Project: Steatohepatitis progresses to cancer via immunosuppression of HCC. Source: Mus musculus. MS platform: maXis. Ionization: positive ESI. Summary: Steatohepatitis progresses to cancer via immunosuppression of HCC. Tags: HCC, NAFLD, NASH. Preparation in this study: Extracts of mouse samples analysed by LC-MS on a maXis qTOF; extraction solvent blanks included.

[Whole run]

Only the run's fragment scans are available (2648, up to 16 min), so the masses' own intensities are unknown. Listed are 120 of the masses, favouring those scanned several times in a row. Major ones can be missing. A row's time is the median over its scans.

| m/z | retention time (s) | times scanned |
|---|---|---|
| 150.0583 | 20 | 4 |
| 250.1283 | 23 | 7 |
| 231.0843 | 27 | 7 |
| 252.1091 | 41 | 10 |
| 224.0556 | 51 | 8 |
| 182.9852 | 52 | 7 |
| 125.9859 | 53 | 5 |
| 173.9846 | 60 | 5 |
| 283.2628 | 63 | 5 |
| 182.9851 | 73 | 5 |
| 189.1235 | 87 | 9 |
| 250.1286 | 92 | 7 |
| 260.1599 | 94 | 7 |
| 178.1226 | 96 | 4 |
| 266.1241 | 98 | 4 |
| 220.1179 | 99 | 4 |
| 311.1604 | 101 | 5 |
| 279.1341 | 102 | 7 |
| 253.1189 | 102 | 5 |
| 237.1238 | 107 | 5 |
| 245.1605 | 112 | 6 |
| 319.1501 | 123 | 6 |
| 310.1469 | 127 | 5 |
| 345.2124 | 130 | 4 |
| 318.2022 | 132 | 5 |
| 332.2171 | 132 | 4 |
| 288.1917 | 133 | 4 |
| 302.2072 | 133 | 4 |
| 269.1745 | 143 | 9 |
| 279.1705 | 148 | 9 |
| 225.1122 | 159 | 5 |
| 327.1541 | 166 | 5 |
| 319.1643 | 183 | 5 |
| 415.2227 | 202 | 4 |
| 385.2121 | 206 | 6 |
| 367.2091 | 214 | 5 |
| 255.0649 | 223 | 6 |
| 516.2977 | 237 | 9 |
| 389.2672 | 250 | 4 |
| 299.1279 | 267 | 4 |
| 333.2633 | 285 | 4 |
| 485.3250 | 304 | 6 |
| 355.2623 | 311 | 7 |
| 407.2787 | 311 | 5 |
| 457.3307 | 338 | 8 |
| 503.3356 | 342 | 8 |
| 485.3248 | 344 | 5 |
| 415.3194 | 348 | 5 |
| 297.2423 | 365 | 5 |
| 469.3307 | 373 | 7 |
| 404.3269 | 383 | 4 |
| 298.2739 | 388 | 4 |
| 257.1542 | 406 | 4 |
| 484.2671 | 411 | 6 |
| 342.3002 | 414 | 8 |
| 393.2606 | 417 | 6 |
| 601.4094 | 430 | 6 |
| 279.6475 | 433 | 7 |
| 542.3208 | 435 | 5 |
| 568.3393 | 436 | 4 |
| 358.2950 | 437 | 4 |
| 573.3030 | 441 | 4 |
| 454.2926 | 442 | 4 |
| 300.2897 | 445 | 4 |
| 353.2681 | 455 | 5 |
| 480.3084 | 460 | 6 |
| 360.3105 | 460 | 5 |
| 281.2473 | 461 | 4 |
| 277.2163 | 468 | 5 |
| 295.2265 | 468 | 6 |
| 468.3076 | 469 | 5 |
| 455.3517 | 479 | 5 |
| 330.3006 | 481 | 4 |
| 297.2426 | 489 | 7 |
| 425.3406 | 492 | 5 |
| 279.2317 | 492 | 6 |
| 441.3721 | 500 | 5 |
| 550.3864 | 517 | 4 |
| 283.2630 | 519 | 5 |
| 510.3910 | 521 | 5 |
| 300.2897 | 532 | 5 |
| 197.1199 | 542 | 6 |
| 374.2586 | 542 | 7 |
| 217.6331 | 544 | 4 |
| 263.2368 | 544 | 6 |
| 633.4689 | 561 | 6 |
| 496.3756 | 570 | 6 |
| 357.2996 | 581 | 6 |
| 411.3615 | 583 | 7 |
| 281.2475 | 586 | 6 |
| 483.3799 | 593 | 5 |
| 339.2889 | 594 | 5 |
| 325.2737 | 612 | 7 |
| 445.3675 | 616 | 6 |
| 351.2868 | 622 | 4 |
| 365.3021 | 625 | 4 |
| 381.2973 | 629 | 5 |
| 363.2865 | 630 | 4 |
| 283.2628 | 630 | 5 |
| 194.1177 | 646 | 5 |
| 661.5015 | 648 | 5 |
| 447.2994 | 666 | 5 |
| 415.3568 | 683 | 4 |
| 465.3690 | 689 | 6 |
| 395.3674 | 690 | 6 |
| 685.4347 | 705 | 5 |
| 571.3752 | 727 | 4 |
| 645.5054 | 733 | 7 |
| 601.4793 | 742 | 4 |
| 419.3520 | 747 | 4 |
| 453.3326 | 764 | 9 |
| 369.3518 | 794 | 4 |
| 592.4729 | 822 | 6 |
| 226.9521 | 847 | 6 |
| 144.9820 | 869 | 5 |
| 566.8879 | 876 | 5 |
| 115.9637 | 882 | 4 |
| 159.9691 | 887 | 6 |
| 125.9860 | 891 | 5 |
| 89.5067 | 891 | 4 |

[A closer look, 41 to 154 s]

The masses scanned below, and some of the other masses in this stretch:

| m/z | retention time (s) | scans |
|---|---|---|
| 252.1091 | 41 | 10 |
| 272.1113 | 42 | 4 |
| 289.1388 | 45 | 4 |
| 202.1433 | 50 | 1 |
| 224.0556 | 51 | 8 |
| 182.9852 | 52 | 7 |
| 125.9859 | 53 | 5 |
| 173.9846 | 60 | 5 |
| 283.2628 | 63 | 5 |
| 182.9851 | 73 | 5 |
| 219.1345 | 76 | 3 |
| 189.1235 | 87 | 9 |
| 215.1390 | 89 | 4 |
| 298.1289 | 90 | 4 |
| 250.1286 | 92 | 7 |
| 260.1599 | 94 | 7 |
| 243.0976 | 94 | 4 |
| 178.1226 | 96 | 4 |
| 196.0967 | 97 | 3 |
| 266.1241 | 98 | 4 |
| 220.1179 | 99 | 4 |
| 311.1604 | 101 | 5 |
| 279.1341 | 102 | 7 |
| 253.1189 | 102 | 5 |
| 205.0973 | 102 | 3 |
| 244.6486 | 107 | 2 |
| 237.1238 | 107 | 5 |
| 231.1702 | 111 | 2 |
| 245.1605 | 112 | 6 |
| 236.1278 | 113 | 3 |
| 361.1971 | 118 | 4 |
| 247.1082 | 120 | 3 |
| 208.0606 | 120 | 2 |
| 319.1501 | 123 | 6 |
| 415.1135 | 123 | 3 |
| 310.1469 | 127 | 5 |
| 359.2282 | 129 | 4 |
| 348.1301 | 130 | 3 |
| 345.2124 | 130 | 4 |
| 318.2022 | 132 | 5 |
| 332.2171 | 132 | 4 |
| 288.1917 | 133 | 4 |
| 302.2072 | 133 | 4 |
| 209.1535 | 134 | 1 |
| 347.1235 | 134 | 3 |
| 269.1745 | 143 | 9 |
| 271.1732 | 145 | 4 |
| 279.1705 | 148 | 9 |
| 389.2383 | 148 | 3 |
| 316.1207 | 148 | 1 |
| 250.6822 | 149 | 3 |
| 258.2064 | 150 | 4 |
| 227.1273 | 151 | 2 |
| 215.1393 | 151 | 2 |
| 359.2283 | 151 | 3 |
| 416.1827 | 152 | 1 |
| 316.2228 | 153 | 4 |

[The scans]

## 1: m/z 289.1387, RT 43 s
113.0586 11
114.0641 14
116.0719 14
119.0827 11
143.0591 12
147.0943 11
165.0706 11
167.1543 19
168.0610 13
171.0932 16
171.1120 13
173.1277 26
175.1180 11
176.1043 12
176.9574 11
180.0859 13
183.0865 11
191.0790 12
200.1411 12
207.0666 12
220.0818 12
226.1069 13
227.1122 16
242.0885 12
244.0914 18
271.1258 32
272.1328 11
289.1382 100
Tentative composition C12H21N2O6+. This scan alone may not settle the call.

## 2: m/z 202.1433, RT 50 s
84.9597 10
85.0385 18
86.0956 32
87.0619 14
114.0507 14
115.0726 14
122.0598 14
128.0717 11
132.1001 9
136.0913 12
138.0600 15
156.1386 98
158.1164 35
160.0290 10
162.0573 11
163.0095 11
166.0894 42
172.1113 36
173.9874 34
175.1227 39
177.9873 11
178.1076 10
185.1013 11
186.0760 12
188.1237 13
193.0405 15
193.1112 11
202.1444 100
Likely formula C10H19NO3 ([M+H]+, ion C10H20NO3+).

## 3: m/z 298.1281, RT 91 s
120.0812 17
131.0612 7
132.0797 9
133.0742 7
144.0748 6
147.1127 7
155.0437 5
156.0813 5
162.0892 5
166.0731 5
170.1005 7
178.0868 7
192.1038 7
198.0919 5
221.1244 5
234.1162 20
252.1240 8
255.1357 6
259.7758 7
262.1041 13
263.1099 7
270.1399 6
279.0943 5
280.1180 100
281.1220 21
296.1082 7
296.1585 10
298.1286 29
Composition C14H20NO6+; not identified further. Estimated probability 0.93.
Peak assignments: 120.0812: C8H10N+ | 132.0797: C9H10N+ | 156.0813: C11H10N+ | 178.0868: C10H12NO2+ | 198.0919: C13H12NO+ | 280.1180: C14H18NO5+ loss of H2O | 298.1286: precursor

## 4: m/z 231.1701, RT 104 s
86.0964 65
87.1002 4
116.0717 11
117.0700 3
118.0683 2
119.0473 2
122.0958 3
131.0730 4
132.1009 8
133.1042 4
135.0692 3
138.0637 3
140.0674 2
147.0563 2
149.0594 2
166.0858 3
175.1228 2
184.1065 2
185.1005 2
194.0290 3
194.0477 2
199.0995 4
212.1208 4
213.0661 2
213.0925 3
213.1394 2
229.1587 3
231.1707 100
Likely formula C11H22N2O3 ([M+H]+, ion C11H23N2O3+). Estimated probability 0.91.
Peak assignments: 86.0964: C5H12N+ | 117.0700: C9H9+ | 122.0958: C8H12N+ | 132.1009: C6H14NO2+ loss of C5H9NO | 231.1707: precursor

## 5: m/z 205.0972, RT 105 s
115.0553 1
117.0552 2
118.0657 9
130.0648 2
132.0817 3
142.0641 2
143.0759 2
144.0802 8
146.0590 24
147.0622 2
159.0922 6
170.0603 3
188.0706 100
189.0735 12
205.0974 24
Neutral formula C11H12N2O2 ([M+H]+); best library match Tryptophan, SMILES NC(Cc1c[nH]c2ccccc12)C(=O)O. Ambiguous: O=C(O)CNCc1c[nH]c2ccccc12 fits too.
Peak assignments: 118.0657: C8H8N+ loss of C3H5NO2 | 144.0802: C10H10N+ loss of CH3NO2 | 146.0590: C9H8NO+ loss of C2H5NO | 159.0922: C10H11N2+ loss of CH2O2 | 170.0603: C11H8NO+ loss of H2O + NH3 | 188.0706: C11H10NO2+ loss of NH3 | 205.0974: precursor

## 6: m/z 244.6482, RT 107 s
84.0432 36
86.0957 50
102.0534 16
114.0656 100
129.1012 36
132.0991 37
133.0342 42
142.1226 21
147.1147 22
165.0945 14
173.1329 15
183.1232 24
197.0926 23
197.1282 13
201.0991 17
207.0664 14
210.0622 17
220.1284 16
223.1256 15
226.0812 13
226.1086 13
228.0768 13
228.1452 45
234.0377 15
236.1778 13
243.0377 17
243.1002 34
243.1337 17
Unassigned.

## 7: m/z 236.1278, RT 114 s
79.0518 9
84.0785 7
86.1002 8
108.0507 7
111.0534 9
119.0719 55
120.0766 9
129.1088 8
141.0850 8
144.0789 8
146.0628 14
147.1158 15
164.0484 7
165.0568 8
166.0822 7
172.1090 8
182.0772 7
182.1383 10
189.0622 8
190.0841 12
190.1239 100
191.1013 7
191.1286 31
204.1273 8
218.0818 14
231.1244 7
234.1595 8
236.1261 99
Not annotated.

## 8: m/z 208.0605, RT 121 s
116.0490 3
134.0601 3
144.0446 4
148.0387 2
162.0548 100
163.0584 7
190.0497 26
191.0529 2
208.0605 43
Composition C10H10NO4+; not identified further. Estimated probability 1.00.
Peak assignments: 144.0446: C9H6NO+ loss of CH2O2 + H2O | 162.0548: C9H8NO2+ loss of CH2O2 | 190.0497: C10H8NO3+ loss of H2O | 208.0605: precursor

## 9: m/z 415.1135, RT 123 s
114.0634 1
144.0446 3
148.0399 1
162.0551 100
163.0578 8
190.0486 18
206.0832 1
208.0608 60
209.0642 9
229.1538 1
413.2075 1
Composition C20H19N2O8+; not identified further. Estimated probability 0.98.
Peak assignments: 162.0551: C9H8NO2+ | 190.0486: C10H8NO3+ | 208.0608: C10H10NO4+

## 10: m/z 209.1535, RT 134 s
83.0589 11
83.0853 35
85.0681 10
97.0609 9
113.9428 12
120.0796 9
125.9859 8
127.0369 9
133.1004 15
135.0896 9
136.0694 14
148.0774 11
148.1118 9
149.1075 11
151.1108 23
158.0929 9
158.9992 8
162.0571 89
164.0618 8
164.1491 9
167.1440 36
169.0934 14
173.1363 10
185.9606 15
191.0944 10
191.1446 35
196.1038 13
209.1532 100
Tentative composition C13H21O2+.

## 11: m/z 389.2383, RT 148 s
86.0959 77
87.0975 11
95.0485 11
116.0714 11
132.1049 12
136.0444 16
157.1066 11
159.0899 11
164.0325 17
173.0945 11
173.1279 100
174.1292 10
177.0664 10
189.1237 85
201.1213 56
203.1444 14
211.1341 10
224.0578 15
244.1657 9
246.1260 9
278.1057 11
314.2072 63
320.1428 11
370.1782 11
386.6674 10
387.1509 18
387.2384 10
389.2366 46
Likely formula C17H32N4O6 ([M+H]+, ion C17H33N4O6+). Estimated probability 0.90. Class: Polypeptides. This scan alone may not settle the call.
Peak assignments: 86.0959: C5H12N+ | 95.0485: C6H7O+ | 116.0714: C5H10NO2+ | 164.0325: C6H4N4O2+• | 173.0945: C10H11N3+• | 173.1279: C8H17N2O2+ | 177.0664: C9H9N2O2+ | 189.1237: C8H17N2O3+ | 244.1657: C11H22N3O3+ | 314.2072: C15H28N3O4+ loss of C2H5NO2 | 389.2366: precursor

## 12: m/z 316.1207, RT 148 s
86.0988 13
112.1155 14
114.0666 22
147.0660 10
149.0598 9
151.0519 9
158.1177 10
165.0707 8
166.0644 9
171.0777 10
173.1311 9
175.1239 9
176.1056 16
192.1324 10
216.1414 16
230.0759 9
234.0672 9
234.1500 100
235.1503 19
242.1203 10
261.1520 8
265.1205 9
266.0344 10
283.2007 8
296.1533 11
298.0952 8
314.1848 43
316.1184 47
Precursor loses C2H2O3 to 242.1203. By mass alone: 158.1177 C8H16NO2+, 147.0660 C7H7N4+.

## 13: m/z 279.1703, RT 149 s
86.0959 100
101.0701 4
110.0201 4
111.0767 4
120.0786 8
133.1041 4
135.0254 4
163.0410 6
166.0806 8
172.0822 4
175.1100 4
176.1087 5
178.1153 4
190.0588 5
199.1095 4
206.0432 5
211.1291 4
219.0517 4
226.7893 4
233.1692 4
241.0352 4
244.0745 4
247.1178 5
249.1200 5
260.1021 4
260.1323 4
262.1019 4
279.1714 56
Likely formula C15H22N2O3 ([M+H]+, ion C15H23N2O3+). Estimated probability 0.86. Class: Carboxylic acids and derivatives.
Peak assignments: 86.0959: C5H12N+ | 101.0701: C4H9N2O+ | 279.1714: precursor
Structure candidates for C15H22N2O3 [M+H]+, most likely first: H-Leu-Phe-OH, CC(C)CC(N)C(=O)NC(Cc1ccccc1)C(=O)O, p=14% | tolycaine, CCN(CC)CC(=O)Nc1c(C)cccc1C(=O)OC, p=4% | H-Ile-Phe, CCC(C)C(N)C(=O)NC(Cc1ccccc1)C(=O)O, p=4% | not listed, p=78%

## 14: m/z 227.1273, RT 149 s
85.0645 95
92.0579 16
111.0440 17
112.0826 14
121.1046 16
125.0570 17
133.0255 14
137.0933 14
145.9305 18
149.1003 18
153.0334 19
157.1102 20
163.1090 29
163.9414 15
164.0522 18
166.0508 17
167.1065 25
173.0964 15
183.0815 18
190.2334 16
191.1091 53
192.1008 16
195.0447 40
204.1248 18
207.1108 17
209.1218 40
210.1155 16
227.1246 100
Precursor loses 3 H2O to 173.0964, C2H4O2 to 167.1065. By mass alone: 111.0440 C6H7O2+, 85.0645 C5H9O+.

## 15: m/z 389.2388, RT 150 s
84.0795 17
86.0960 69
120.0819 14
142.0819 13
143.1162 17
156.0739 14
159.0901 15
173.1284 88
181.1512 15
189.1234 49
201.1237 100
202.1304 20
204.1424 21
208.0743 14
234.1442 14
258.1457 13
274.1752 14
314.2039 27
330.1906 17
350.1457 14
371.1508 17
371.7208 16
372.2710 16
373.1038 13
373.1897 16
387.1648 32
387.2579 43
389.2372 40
Tentative composition C17H33N4O6+.

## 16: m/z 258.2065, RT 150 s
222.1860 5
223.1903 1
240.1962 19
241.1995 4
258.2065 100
Likely formula C14H27NO3 ([M+H]+, ion C14H28NO3+). This scan alone may not settle the call. Estimated probability 0.85.
Peak assignments: 240.1962: C14H26NO2+ loss of H2O | 258.2065: precursor

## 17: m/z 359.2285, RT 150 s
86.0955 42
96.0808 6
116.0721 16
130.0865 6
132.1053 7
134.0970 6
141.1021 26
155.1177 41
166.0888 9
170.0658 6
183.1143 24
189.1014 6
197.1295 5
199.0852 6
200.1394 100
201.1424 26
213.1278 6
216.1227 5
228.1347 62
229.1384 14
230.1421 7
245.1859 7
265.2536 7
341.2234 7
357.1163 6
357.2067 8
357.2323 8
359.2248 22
Tentatively Asn-Leu-Ile, CCC(C)C(NC(=O)C(CC(C)C)NC(=O)C(N)CC(N)=O)C(=O)O or a related isomer (C16H30N4O5, [M+H]+). Estimated probability 0.51. Class: Polypeptides.
Peak assignments: 86.0955: C5H12N+ | 96.0808: C6H10N+ | 130.0865: C6H12NO2+ | 134.0970: C9H12N+ | 141.1021: C7H13N2O+ | 155.1177: C8H15N2O+ | 189.1014: C11H13N2O+ | 200.1394: C9H18N3O2+ | 216.1227: C10H18NO4+ | 228.1347: C10H18N3O3+ | 245.1859: C12H25N2O3+ | 359.2248: precursor

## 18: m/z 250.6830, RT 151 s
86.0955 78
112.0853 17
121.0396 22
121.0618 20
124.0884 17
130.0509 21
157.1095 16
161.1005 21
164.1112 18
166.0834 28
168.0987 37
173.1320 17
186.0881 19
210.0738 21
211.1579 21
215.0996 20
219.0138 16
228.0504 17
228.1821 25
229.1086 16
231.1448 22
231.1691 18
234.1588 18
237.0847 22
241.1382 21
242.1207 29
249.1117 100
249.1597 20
No annotation.

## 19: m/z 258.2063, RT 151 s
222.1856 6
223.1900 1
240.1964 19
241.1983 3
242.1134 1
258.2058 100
Likely formula C14H27NO3 ([M+H]+, ion C14H28NO3+).

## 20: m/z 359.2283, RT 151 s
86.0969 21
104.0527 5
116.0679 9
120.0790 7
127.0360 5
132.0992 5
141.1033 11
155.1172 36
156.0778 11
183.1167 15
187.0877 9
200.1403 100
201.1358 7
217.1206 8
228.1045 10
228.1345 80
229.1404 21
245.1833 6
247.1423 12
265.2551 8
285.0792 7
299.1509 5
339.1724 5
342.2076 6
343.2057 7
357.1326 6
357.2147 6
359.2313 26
Tentatively Asn-Leu-Ile, CCC(C)C(NC(=O)C(CC(C)C)NC(=O)C(N)CC(N)=O)C(=O)O or a related isomer (C16H30N4O5, [M+H]+). Estimated probability 0.51.
Peak assignments: 86.0969: C5H12N+ | 155.1172: C8H15N2O+ | 183.1167: C14H15+ | 228.1345: C10H18N3O3+ | 359.2313: precursor

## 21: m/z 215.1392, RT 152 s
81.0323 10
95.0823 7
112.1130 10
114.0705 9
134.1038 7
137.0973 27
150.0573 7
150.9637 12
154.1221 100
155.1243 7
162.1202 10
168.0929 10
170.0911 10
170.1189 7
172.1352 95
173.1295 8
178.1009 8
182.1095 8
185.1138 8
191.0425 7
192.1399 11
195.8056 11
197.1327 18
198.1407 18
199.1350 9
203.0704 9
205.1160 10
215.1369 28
Tentative composition C10H19N2O3+.

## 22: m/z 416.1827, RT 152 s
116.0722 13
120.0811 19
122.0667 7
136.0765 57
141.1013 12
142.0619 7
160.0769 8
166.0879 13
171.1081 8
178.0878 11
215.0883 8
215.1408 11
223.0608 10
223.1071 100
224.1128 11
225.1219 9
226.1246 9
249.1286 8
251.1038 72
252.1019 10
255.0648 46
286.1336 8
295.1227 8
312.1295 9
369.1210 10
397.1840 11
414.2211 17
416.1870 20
By mass alone: 120.0811 C8H10N+. Often a marker: 120.0811 (phenylalanine immonium); isomers are possible.

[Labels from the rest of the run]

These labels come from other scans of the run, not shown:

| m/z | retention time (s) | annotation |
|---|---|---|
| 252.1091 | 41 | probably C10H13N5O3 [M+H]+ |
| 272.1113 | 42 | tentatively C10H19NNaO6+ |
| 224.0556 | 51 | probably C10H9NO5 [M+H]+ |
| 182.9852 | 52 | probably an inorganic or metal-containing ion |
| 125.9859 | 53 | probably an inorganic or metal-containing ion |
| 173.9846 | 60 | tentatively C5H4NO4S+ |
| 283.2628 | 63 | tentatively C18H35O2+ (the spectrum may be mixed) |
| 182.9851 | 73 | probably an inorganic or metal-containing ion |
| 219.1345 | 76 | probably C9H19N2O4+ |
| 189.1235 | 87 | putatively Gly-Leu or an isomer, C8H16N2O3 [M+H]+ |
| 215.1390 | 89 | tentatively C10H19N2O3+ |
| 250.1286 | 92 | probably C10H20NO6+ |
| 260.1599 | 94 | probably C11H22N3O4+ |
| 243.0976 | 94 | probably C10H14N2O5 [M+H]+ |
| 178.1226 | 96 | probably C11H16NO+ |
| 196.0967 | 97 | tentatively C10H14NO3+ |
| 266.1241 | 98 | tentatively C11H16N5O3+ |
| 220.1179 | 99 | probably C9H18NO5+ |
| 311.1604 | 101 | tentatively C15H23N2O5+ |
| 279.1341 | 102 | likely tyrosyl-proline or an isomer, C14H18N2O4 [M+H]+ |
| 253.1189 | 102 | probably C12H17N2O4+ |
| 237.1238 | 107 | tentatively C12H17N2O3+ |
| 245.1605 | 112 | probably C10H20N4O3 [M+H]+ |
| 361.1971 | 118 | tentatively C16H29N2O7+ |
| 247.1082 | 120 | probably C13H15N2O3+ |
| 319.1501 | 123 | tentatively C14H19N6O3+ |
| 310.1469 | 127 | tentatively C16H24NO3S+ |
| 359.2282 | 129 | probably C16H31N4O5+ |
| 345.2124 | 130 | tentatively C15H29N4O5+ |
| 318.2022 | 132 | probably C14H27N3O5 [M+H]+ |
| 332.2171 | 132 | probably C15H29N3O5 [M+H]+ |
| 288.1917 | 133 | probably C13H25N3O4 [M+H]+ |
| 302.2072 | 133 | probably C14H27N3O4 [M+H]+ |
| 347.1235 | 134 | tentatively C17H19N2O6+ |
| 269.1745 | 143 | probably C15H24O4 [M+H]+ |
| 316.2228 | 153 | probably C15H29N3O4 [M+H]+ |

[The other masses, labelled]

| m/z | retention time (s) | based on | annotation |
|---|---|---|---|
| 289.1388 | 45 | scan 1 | tentatively C12H21N2O6+ |
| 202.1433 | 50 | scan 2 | probably C10H19NO3 [M+H]+ |
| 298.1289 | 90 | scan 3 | C14H20NO6+ |
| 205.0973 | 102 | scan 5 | putatively Tryptophan or an isomer, C11H12N2O2 [M+H]+ |
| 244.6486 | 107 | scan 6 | unlabelled |
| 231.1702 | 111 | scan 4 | probably C11H22N2O3 [M+H]+ |
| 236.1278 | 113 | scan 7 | unlabelled |
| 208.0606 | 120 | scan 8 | C10H10NO4+ |
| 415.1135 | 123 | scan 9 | C20H19N2O8+ |
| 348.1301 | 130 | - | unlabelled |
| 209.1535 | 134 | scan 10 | tentatively C13H21O2+ |
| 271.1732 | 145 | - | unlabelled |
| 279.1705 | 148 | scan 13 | probably C15H22N2O3 [M+H]+ |
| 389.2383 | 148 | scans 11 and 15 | probably C17H32N4O6 [M+H]+ |
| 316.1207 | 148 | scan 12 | unlabelled |
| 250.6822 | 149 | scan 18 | unlabelled |
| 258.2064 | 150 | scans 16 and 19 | probably C14H27NO3 [M+H]+ |
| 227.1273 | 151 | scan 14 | unlabelled |
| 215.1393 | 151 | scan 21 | tentatively C10H19N2O3+ |
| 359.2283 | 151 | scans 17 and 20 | tentatively Asn-Leu-Ile or an isomer, C16H30N4O5 [M+H]+ |
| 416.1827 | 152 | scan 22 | unlabelled |